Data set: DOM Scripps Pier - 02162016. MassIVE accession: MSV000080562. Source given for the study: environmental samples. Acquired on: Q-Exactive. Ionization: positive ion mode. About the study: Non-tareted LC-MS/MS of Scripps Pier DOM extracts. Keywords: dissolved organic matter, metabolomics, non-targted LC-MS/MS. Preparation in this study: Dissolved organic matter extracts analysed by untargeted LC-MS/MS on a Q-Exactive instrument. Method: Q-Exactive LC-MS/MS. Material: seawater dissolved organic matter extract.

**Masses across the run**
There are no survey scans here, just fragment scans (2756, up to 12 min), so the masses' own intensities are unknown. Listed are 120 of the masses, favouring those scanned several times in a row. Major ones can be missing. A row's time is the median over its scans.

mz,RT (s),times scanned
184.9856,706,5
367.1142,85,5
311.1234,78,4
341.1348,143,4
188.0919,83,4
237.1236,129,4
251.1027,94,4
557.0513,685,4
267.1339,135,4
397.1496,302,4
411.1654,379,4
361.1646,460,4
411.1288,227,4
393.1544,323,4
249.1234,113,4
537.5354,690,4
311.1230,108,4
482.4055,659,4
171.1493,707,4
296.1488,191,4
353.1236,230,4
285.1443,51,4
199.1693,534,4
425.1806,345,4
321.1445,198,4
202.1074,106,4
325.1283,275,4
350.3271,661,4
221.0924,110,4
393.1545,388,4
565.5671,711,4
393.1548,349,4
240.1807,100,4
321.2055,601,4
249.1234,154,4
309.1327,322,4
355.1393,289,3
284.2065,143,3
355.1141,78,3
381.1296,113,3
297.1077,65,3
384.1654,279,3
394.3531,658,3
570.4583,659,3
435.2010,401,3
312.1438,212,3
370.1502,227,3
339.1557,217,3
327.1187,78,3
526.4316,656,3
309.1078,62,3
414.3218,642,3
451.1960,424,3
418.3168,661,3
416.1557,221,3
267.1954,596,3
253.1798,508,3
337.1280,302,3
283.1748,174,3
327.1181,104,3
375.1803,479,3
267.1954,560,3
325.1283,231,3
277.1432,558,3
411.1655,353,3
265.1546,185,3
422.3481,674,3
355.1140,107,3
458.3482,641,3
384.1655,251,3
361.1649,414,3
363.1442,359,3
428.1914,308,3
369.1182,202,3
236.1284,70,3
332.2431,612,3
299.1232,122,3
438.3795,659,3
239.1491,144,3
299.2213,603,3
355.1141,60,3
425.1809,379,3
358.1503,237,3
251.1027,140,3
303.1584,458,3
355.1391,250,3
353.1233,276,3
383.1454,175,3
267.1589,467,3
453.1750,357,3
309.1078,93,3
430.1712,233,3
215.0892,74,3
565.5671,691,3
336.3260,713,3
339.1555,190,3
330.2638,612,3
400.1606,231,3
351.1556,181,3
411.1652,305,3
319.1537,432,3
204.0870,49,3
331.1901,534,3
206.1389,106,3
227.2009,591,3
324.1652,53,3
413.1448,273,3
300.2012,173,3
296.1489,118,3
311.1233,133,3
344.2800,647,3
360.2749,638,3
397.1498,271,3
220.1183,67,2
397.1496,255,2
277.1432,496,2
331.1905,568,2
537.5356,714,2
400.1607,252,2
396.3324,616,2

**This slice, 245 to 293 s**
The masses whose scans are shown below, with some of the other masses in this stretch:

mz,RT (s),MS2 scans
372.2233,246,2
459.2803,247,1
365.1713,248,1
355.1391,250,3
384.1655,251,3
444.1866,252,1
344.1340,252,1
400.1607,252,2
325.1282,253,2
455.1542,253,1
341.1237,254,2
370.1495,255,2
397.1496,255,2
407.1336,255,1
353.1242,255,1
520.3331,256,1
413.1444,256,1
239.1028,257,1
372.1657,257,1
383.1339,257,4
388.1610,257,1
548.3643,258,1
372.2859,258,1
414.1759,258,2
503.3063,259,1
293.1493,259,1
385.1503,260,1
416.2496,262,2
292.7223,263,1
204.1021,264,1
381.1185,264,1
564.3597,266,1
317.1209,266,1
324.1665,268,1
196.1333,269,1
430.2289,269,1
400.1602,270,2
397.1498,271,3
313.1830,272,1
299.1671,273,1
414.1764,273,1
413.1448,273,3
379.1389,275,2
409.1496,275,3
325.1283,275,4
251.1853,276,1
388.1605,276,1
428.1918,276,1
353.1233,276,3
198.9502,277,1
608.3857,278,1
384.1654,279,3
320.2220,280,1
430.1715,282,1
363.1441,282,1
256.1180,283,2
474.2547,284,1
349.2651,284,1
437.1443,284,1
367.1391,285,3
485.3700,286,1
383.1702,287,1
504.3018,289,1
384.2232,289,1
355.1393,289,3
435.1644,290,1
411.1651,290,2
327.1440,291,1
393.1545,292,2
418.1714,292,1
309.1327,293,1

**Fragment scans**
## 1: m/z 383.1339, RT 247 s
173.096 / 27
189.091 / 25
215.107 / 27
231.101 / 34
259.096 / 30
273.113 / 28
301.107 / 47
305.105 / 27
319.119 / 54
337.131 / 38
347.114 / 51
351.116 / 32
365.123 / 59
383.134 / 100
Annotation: Composition C18H23O9+; not identified further. Confidence 1.00.
Peak formulas, by exact mass: 383.134 C18H23O9+ precursor; 365.123 C18H21O8+ (loss of H2O); 347.114 C18H19O7+ (loss of 2 H2O); 319.119 C17H19O6+ (loss of CH2O2 + H2O); 301.107 C17H17O5+; 273.113 C16H17O4+ (loss of C2H6O5); 259.096 C15H15O4+ (loss of C3H8O5); 231.101 C14H15O3+ (loss of C4H8O6); 215.107 C14H15O2+ (loss of C4H8O7); 189.091 C12H13O2+ (loss of C6H10O7); 173.096 C12H13O+

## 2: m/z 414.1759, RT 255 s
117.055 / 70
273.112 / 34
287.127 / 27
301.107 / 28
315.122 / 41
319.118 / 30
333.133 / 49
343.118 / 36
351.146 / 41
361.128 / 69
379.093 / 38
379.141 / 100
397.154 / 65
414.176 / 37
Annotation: Composition C19H28NO9+; not identified further. Confidence 1.00.
Peak formulas, by exact mass: 414.176 C19H28NO9+ precursor; 379.141 C19H23O8+ (loss of H2O + NH3); 361.128 C19H21O7+ (loss of 2 H2O + NH3); 351.146 C18H23O7+ (loss of CH5NO2); 343.118 C19H19O6+; 333.133 C18H21O6+; 319.118 C17H19O6+; 315.122 C18H19O5+; 301.107 C17H17O5+; 287.127 C17H19O4+; 273.112 C16H17O4+; 117.055 C5H9O3+

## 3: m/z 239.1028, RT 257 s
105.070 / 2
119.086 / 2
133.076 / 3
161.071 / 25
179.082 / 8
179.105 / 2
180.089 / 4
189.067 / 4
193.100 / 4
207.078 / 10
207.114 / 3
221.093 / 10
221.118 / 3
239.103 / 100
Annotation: Composition C11H15N2O4+; not identified further. Confidence 1.00.
Peak formulas, by exact mass: 239.103 C11H15N2O4+ precursor; 221.093 C11H13N2O3+ (loss of H2O); 207.078 C10H11N2O3+ (loss of CH4O); 189.067 C10H9N2O2+; 180.089 C9H12N2O2+•; 179.082 C9H11N2O2+ (loss of C2H4O2); 161.071 C9H9N2O+ (loss of C2H6O3); 133.076 C8H9N2+ (loss of C3H6O4); 119.086 C9H11+ (loss of C2H4N2O4); 105.070 C8H9+ (loss of C3H6N2O4)

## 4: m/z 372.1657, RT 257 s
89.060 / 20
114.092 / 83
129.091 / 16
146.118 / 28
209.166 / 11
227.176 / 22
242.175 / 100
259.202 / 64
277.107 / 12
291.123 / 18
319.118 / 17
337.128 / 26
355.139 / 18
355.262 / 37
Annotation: Composition C17H26NO8+; not identified further. Confidence 1.00.
Peak formulas, by exact mass: 355.139 C17H23O8+ (loss of NH3); 337.128 C17H21O7+ (loss of H2O + NH3); 319.118 C17H19O6+ (loss of 2 H2O + NH3); 291.123 C16H19O5+; 277.107 C15H17O5+; 242.175 C13H24NO3+ (loss of C4H2O5); 129.091 C7H13O2+; 89.060 C4H9O2+

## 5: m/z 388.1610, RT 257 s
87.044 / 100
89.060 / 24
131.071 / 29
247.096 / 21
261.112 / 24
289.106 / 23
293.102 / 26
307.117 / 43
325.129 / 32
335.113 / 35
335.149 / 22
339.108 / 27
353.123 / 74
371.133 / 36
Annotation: Likely formula C17H22O9 ([M+NH4]+, ion C17H26NO9+). Confidence 0.95.
Peak formulas, by exact mass: 371.133 C17H23O9+ (loss of NH3); 353.123 C17H21O8+ (loss of H2O + NH3); 339.108 C16H19O8+; 335.113 C17H19O7+ (loss of 2 H2O + NH3); 325.129 C16H21O7+ (loss of CH5NO2); 307.117 C16H19O6+; 293.102 C15H17O6+; 289.106 C16H17O5+; 261.112 C15H17O4+; 247.096 C14H15O4+; 131.071 C6H11O3+; 89.060 C4H9O2+; 87.044 C4H7O2+

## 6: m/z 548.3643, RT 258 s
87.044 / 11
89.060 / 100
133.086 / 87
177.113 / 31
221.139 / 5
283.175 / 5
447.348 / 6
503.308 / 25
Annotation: Likely formula C24H50O12 ([M+NH4]+, ion C24H54NO12+). Confidence 0.94.
Chance of each structure for C24H50O12 [M+NH4]+: 0.13 CCOCCOCCOCCOCCOCCOCCOCCOCCOCCOCCOCCO (in silico); 0.87 none of these
Peak formulas, by exact mass: 503.308 C22H47O12+ (loss of C2H7N); 283.175 C12H27O7+; 221.139 C10H21O5+; 177.113 C8H17O4+; 133.086 C6H13O3+; 89.060 C4H9O2+; 87.044 C4H7O2+

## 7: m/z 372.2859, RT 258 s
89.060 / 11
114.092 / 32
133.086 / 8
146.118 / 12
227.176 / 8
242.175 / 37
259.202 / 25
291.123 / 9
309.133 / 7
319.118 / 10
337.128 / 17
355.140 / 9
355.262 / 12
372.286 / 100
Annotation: Likely formula C19H37N3O4 ([M+H]+, ion C19H38N3O4+). Confidence 0.98.
Peak formulas, by exact mass: 372.286 C19H38N3O4+ precursor; 259.202 C13H27N2O3+ (loss of C6H11NO); 242.175 C13H24NO3+ (loss of C6H14N2O); 227.176 C12H23N2O2+ (loss of C7H15NO2); 146.118 C7H16NO2+; 114.092 C6H12NO+

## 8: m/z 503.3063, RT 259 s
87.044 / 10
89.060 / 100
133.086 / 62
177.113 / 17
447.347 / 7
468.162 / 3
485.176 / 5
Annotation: Likely undecaethylene glycol, OCCOCCOCCOCCOCCOCCOCCOCCOCCOCCOCCO (C22H46O12, [M+H]+). Confidence 0.84. Class: Organooxygen compounds.
Chance of each structure for C22H46O12 [M+H]+: 0.84 undecaethylene glycol, OCCOCCOCCOCCOCCOCCOCCOCCOCCOCCOCCO; 0.16 none of these
Peak formulas, by exact mass: 177.113 C8H17O4+ (piece *CCOCCOCCOCCO); 133.086 C6H13O3+ (piece *CCOCCOCCO); 89.060 C4H9O2+ (piece *CCOCCO); 87.044 C4H7O2+

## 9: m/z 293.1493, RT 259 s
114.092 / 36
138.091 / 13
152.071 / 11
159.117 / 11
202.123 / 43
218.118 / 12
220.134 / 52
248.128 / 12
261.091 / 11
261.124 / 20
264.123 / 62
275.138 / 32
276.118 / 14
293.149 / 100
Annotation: Composition C15H21N2O4+; not identified further. Confidence 0.99.
Peak formulas, by exact mass: 293.149 C15H21N2O4+ precursor; 264.123 C14H18NO4+ (loss of CH3N); 261.124 C14H17N2O3+ (loss of CH4O); 248.128 C14H18NO3+ (loss of CH3NO); 220.134 C13H18NO2+ (loss of C2H3NO2); 218.118 C13H16NO2+ (loss of C2H5NO2); 202.123 C13H16NO+ (loss of C2H5NO3); 159.117 C12H15+ (loss of C3H6N2O4); 152.071 C8H10NO2+ (loss of C7H11NO2); 138.091 C8H12NO+ (loss of C7H9NO3); 114.092 C6H12NO+ (loss of C9H9NO3)

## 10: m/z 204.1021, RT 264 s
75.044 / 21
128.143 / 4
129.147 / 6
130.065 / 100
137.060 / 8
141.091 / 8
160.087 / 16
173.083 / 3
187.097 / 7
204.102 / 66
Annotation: Composition C12H14NO2+; not identified further. Confidence 0.99.
Peak formulas, by exact mass: 204.102 C12H14NO2+ precursor; 137.060 C8H9O2+ (loss of C4H5N); 130.065 C9H8N+ (loss of C3H6O2); 75.044 C3H7O2+ (loss of C9H7N)

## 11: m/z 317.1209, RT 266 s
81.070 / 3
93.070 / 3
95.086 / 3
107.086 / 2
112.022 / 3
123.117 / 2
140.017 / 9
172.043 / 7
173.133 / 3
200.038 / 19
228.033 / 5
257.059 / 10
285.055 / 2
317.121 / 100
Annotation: By mass alone: 173.133 C13H17+, 123.117 C9H15+, 107.086 C8H11+, 95.086 C7H11+, 93.070 C7H9+, 81.070 C6H9+.

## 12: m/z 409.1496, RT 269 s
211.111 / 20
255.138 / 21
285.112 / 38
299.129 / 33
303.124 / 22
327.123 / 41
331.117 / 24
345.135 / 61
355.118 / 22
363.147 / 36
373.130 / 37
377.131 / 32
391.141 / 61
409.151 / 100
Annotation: Likely formula C20H24O9 ([M+H]+, ion C20H25O9+). Confidence 0.89.
Peak formulas, by exact mass: 409.151 C20H25O9+ precursor; 391.141 C20H23O8+ (loss of H2O); 373.130 C20H21O7+ (loss of 2 H2O); 355.118 C20H19O6+ (loss of 3 H2O); 345.135 C19H21O6+ (loss of CH2O2 + H2O); 331.117 C18H19O6+ (loss of C2H6O3); 327.123 C19H19O5+; 303.124 C17H19O5+ (loss of C3H6O4); 299.129 C18H19O4+ (loss of C2H6O5); 285.112 C17H17O4+ (loss of C3H8O5); 255.138 C17H19O2+ (loss of C3H6O7); 211.111 C15H15O+ (loss of C5H10O8)

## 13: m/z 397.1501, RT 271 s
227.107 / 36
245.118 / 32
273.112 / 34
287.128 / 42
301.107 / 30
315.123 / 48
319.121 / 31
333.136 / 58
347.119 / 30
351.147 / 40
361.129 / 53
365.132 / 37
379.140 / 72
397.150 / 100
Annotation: Likely formula C19H24O9 ([M+H]+, ion C19H25O9+). Confidence 0.94.
Peak formulas, by exact mass: 397.150 C19H25O9+ precursor; 379.140 C19H23O8+ (loss of H2O); 361.129 C19H21O7+ (loss of 2 H2O); 315.123 C18H19O5+; 301.107 C17H17O5+; 287.128 C17H19O4+ (loss of C2H6O5); 273.112 C16H17O4+ (loss of C3H8O5); 245.118 C15H17O3+ (loss of C4H8O6); 227.107 C15H15O2+ (loss of C4H10O7)

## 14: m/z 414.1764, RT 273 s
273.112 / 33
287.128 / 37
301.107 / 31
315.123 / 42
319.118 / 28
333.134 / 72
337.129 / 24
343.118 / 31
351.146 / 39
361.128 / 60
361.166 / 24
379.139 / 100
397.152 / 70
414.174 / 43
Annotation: Likely formula C19H24O9 ([M+NH4]+, ion C19H28NO9+). Confidence 0.96.
Peak formulas, by exact mass: 414.174 C19H28NO9+ precursor; 379.139 C19H23O8+ (loss of H2O + NH3); 361.128 C19H21O7+ (loss of 2 H2O + NH3); 351.146 C18H23O7+ (loss of CH5NO2); 343.118 C19H19O6+; 337.129 C17H21O7+ (loss of C2H7NO2); 333.134 C18H21O6+; 319.118 C17H19O6+; 315.123 C18H19O5+; 301.107 C17H17O5+; 287.128 C17H19O4+; 273.112 C16H17O4+

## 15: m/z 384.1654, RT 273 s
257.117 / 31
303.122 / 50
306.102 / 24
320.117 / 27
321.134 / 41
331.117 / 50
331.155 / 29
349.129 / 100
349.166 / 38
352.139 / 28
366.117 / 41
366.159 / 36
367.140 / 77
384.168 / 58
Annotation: Composition C18H26NO8+; not identified further. Confidence 1.00.
Peak formulas, by exact mass: 384.168 C18H26NO8+ precursor; 367.140 C18H23O8+ (loss of NH3); 352.139 C17H22NO7+ (loss of CH4O); 349.129 C18H21O7+ (loss of H2O + NH3); 331.117 C18H19O6+ (loss of 2 H2O + NH3); 321.134 C17H21O6+ (loss of CH5NO2); 303.122 C17H19O5+; 257.117 C16H17O3+

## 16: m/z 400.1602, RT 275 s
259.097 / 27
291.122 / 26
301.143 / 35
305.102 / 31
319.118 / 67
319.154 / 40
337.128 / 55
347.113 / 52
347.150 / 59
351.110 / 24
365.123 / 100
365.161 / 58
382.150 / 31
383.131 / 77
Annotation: Composition C18H26NO9+; not identified further. Confidence 1.00.
Peak formulas, by exact mass: 382.150 C18H24NO8+ (loss of H2O); 365.123 C18H21O8+ (loss of H2O + NH3); 347.113 C18H19O7+ (loss of 2 H2O + NH3); 337.128 C17H21O7+ (loss of CH5NO2); 319.118 C17H19O6+; 305.102 C16H17O6+; 291.122 C16H19O5+ (loss of C2H7NO4); 259.097 C15H15O4+

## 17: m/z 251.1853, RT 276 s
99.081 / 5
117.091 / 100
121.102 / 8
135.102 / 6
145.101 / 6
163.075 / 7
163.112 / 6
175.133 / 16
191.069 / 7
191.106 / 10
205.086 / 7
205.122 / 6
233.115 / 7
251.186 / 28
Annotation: Likely formula C12H26O5 ([M+H]+, ion C12H27O5+). Confidence 0.99. Class: Organooxygen compounds.
Peak formulas, by exact mass: 251.186 C12H27O5+ precursor; 175.133 C9H19O3+ (loss of C3H8O2); 163.112 C11H15O+; 135.102 C6H15O3+ (loss of C6H12O2); 121.102 C9H13+; 117.091 C6H13O2+ (loss of C6H14O3); 99.081 C6H11O+

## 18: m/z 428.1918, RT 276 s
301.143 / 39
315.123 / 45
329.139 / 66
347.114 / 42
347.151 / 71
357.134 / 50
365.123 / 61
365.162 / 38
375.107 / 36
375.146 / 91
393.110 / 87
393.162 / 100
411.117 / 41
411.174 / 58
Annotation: Unassigned.

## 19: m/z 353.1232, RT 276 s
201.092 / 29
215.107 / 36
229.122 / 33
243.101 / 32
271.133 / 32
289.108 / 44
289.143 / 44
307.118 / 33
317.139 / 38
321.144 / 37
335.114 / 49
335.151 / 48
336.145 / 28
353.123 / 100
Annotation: Likely formula C17H20O8 ([M+H]+, ion C17H21O8+). Confidence 0.88.
Peak formulas, by exact mass: 353.123 C17H21O8+ precursor; 335.114 C17H19O7+ (loss of H2O); 307.118 C16H19O6+ (loss of CH2O2); 289.108 C16H17O5+ (loss of CH2O2 + H2O); 229.122 C15H17O2+ (loss of C2H4O6); 215.107 C14H15O2+ (loss of C3H6O6); 201.092 C13H13O2+ (loss of C4H8O6)

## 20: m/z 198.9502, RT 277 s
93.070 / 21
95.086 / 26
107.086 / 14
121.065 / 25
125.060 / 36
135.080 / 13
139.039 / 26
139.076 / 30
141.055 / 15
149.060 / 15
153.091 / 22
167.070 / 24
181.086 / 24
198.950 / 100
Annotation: Best ion formula, uncertain: C6H4BrN2O+. This ion alone may not settle the call. Some main peaks are unassigned, so the spectrum may be mixed.

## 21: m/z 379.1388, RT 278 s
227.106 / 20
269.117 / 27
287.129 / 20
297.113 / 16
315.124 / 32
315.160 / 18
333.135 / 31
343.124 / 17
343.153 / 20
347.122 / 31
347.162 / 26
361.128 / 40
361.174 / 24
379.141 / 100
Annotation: Composition C19H23O8+; not identified further. Confidence 0.94.
Peak formulas, by exact mass: 379.141 C19H23O8+ precursor; 361.128 C19H21O7+ (loss of H2O); 333.135 C18H21O6+ (loss of CH2O2); 315.124 C18H19O5+ (loss of CH2O2 + H2O); 297.113 C18H17O4+; 287.129 C17H19O4+ (loss of C2H4O4); 269.117 C17H17O3+ (loss of C2H6O5); 227.106 C15H15O2+ (loss of C4H8O6)

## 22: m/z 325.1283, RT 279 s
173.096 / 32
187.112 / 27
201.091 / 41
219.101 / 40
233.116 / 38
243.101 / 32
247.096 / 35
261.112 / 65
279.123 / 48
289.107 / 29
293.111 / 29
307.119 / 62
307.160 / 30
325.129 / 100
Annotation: Composition C16H21O7+; not identified further. Confidence 1.00.
Peak formulas, by exact mass: 325.129 C16H21O7+ precursor; 307.119 C16H19O6+ (loss of H2O); 289.107 C16H17O5+ (loss of 2 H2O); 279.123 C15H19O5+ (loss of CH2O2); 261.112 C15H17O4+ (loss of CH2O2 + H2O); 243.101 C15H15O3+; 219.101 C13H15O3+ (loss of C3H6O4); 201.091 C13H13O2+ (loss of C3H8O5); 187.112 C13H15O+ (loss of C3H6O6); 173.096 C12H13O+ (loss of C4H8O6)

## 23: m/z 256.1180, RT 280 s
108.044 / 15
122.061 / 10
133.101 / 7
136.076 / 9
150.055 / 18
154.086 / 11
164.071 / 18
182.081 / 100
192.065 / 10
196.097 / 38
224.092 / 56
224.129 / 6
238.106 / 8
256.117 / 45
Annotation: Composition C12H18NO5+; not identified further. Confidence 1.00.
Peak formulas, by exact mass: 256.117 C12H18NO5+ precursor; 224.092 C11H14NO4+ (loss of CH4O); 196.097 C10H14NO3+ (loss of C2H4O2); 192.065 C10H10NO3+; 182.081 C9H12NO3+ (loss of C3H6O2); 164.071 C9H10NO2+ (loss of C3H8O3); 154.086 C8H12NO2+ (loss of C4H6O3); 150.055 C8H8NO2+ (loss of C4H10O3); 136.076 C8H10NO+ (loss of C4H8O4); 133.101 C10H13+ (loss of C2H5NO5); 122.061 C7H8NO+ (loss of C5H10O4); 108.044 C6H6NO+ (loss of C6H12O4)

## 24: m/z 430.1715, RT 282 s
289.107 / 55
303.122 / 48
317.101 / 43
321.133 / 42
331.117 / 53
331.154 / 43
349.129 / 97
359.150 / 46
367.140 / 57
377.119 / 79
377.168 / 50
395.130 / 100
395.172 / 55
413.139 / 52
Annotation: Composition C19H28NO10+; not identified further. Confidence 1.00.
Peak formulas, by exact mass: 377.168 C16H27NO9+•; 367.140 C18H23O8+ (loss of CH5NO2); 349.129 C18H21O7+; 331.117 C18H19O6+; 321.133 C17H21O6+ (loss of C2H7NO4); 317.101 C17H17O6+; 303.122 C17H19O5+; 289.107 C16H17O5+

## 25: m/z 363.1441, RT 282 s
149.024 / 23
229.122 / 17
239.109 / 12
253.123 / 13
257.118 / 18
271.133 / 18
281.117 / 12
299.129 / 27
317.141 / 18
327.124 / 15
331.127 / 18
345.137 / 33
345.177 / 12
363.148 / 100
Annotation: Neutral losses: 2 H2O to 327.124, CH2O2 + H2O to 299.129.

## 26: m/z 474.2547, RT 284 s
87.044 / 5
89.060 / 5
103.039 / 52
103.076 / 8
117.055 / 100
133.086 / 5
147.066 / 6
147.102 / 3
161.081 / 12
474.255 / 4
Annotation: Likely COC(=O)COCCOCCOCCOCCOCCOCCOCCOCC(=O)O (C19H36O12, [M+NH4]+). Confidence 0.72. Class: Carboxylic acids and derivatives.
Chance of each structure for C19H36O12 [M+NH4]+: 0.72 COC(=O)COCCOCCOCCOCCOCCOCCOCCOCC(=O)O; 0.28 none of these
Peak formulas, by exact mass: 474.255 C19H40NO12+ precursor; 161.081 C7H13O4+ (piece *CCOCCOCC(=O)OC); 147.066 C6H11O4+; 133.086 C6H13O3+; 117.055 C5H9O3+ (piece *CCOCC(=O)OC); 103.076 C5H11O2+; 103.039 C4H7O3+; 89.060 C4H9O2+; 87.044 C4H7O2+

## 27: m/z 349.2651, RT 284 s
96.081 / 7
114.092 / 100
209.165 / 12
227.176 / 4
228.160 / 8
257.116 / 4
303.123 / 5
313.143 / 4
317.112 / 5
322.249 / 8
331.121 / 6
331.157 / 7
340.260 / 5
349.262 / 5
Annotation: By mass alone: 114.092 C6H12NO+, 96.081 C6H10N+.

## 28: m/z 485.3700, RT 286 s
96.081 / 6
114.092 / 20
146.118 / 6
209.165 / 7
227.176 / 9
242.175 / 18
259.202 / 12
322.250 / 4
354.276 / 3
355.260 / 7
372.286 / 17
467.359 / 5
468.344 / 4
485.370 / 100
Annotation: Likely formula C25H48N4O5 ([M+H]+, ion C25H49N4O5+). Confidence 1.00. Class: Carboxylic acids and derivatives.
Chance of each structure for C25H48N4O5 [M+H]+: 0.21 COC(=O)CCCCCNC(=O)CCCCCNC(=O)CCCCCNC(=O)CCCCCN (in silico); 0.79 none of these
Peak formulas, by exact mass: 485.370 C25H49N4O5+ precursor; 468.344 C25H46N3O5+ (loss of NH3); 467.359 C25H47N4O4+ (loss of H2O); 372.286 C19H38N3O4+ (loss of C6H11NO); 355.260 C19H35N2O4+ (loss of C6H14N2O); 354.276 C19H36N3O3+ (loss of C6H13NO2); 322.250 C18H32N3O2+ (loss of C7H17NO3); 259.202 C13H27N2O3+; 242.175 C13H24NO3+; 227.176 C12H23N2O2+; 209.165 C12H21N2O+; 146.118 C7H16NO2+; 114.092 C6H12NO+; 96.081 C6H10N+

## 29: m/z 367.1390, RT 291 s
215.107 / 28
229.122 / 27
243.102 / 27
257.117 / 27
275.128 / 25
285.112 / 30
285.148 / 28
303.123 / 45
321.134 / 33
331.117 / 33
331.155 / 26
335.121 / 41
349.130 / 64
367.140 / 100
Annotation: Likely formula C18H22O8 ([M+H]+, ion C18H23O8+). Confidence 0.87.
Chance of each structure for C18H22O8 [M+H]+: 0.05 CC(O)c1oc(=O)cc2c1CC1OC(=O)C3(C)C(O)C(O)C(O)C2(C)C13 (in silico); 0.04 CC(O)C1OC(=O)CC2=C1C(O)C1OC(=O)C3(C)C(O)C4OC4C2(C)C13; 0.03 CCC1OC(=O)C=C2C3(C)C(O)C(O)C(O)C4(C)C(=O)OC(C43)C3OC213 (in silico); 0.88 none of these
Peak formulas, by exact mass: 367.140 C18H23O8+ precursor; 349.130 C18H21O7+ (loss of H2O); 331.117 C18H19O6+ (loss of 2 H2O); 321.134 C17H21O6+ (loss of CH2O2); 303.123 C17H19O5+ (loss of CH2O2 + H2O); 285.112 C17H17O4+; 275.128 C16H19O4+ (loss of C2H4O4); 257.117 C16H17O3+ (loss of C2H6O5); 243.102 C15H15O3+ (loss of C3H8O5); 229.122 C15H17O2+ (loss of C3H6O6); 215.107 C14H15O2+ (loss of C4H8O6)

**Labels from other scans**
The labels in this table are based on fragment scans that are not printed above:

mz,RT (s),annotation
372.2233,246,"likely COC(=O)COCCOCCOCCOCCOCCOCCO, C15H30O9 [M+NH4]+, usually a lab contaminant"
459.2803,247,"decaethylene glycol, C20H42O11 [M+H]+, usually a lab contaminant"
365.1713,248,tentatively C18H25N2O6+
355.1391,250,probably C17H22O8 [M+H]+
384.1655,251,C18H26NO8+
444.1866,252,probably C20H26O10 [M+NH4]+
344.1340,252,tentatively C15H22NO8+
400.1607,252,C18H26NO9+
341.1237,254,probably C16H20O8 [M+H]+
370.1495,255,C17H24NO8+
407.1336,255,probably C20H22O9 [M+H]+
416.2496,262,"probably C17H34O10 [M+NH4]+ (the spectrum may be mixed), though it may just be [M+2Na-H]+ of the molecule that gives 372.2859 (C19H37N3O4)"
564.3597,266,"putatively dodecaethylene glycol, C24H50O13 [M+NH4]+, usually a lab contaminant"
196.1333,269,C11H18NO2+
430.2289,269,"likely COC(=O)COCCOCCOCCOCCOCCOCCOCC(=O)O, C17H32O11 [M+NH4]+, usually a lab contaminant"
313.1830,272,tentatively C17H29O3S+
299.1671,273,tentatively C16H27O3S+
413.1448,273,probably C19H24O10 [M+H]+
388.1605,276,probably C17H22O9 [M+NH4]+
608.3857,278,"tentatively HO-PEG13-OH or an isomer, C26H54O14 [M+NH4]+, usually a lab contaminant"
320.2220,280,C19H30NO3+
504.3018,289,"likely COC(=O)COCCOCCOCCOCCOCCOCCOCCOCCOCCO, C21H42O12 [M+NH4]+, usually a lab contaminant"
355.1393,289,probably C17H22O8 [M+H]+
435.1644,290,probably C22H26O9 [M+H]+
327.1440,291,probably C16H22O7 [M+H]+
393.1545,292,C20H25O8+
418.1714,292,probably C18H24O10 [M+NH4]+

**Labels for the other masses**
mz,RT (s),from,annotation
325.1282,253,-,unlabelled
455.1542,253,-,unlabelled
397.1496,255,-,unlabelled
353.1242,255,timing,probably [M+H-H2O]+ of the molecule that gives 388.1610 (C17H22O9)
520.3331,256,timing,"probably [M+NH4]+ of the molecule that gives 503.3063 (likely undecaethylene glycol), usually a lab contaminant"
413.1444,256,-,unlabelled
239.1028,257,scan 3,C11H15N2O4+
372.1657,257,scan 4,C17H26NO8+
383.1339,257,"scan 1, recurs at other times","C18H23O9+ (perhaps background, or a peak's tail)"
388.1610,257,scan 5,probably C17H22O9 [M+NH4]+
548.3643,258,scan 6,"probably C24H50O12 [M+NH4]+, in a PEG-type series, so probably a contaminant"
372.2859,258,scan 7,probably C19H37N3O4 [M+H]+
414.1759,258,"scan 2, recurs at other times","C19H28NO9+ (perhaps background, or a peak's tail)"
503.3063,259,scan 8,"likely undecaethylene glycol, C22H46O12 [M+H]+, usually a lab contaminant"
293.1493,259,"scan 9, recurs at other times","C15H21N2O4+ (perhaps background, or a peak's tail)"
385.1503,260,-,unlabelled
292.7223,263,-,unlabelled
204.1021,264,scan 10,C12H14NO2+
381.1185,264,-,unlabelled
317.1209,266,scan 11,unlabelled
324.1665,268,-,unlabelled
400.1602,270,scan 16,C18H26NO9+
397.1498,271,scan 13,probably C19H24O9 [M+H]+
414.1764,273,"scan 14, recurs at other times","probably C19H24O9 [M+NH4]+ (perhaps background, or a peak's tail)"
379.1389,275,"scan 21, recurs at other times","C19H23O8+ (perhaps background, or a peak's tail)"
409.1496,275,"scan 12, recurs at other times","probably C20H24O9 [M+H]+ (perhaps background, or a peak's tail)"
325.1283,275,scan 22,C16H21O7+
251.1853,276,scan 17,probably C12H26O5 [M+H]+
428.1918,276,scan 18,unlabelled
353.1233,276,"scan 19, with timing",probably [M+H-H2O]+ of the molecule that gives 388.1605 (C17H22O9)
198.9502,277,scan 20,tentatively C6H4BrN2O+ (the spectrum may be mixed)
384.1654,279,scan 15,C18H26NO8+
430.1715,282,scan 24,C19H28NO10+
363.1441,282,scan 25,unlabelled
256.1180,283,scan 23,C12H18NO5+
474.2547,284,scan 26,"likely COC(=O)COCCOCCOCCOCCOCCOCCOCCOCC(=O)O, C19H36O12 [M+NH4]+, usually a lab contaminant"
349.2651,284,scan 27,unlabelled
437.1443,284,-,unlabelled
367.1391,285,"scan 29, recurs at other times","probably C18H22O8 [M+H]+ (perhaps background, or a peak's tail)"
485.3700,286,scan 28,probably C25H48N4O5 [M+H]+
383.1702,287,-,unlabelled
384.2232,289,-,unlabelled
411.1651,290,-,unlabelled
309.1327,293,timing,probably [M+H-H2O]+ of the molecule that gives 327.1440 (C16H22O7)

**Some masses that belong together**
- At 257 s, 2 masses probably come from one molecule, C17H22O9: 388.1610 [M+NH4]+ and 353.1242 [M+H-H2O]+.
- At 259 s, 2 masses probably come from one molecule, likely undecaethylene glycol (C22H46O12), usually a lab contaminant: 503.3063 [M+H]+ and 520.3331 [M+NH4]+.
- At 276 s, 2 masses probably come from one molecule, C17H22O9: 388.1605 [M+NH4]+ and 353.1233 [M+H-H2O]+.
- At 291 s, 2 masses probably come from one molecule, C16H22O7: 327.1440 [M+H]+ and 309.1327 [M+H-H2O]+.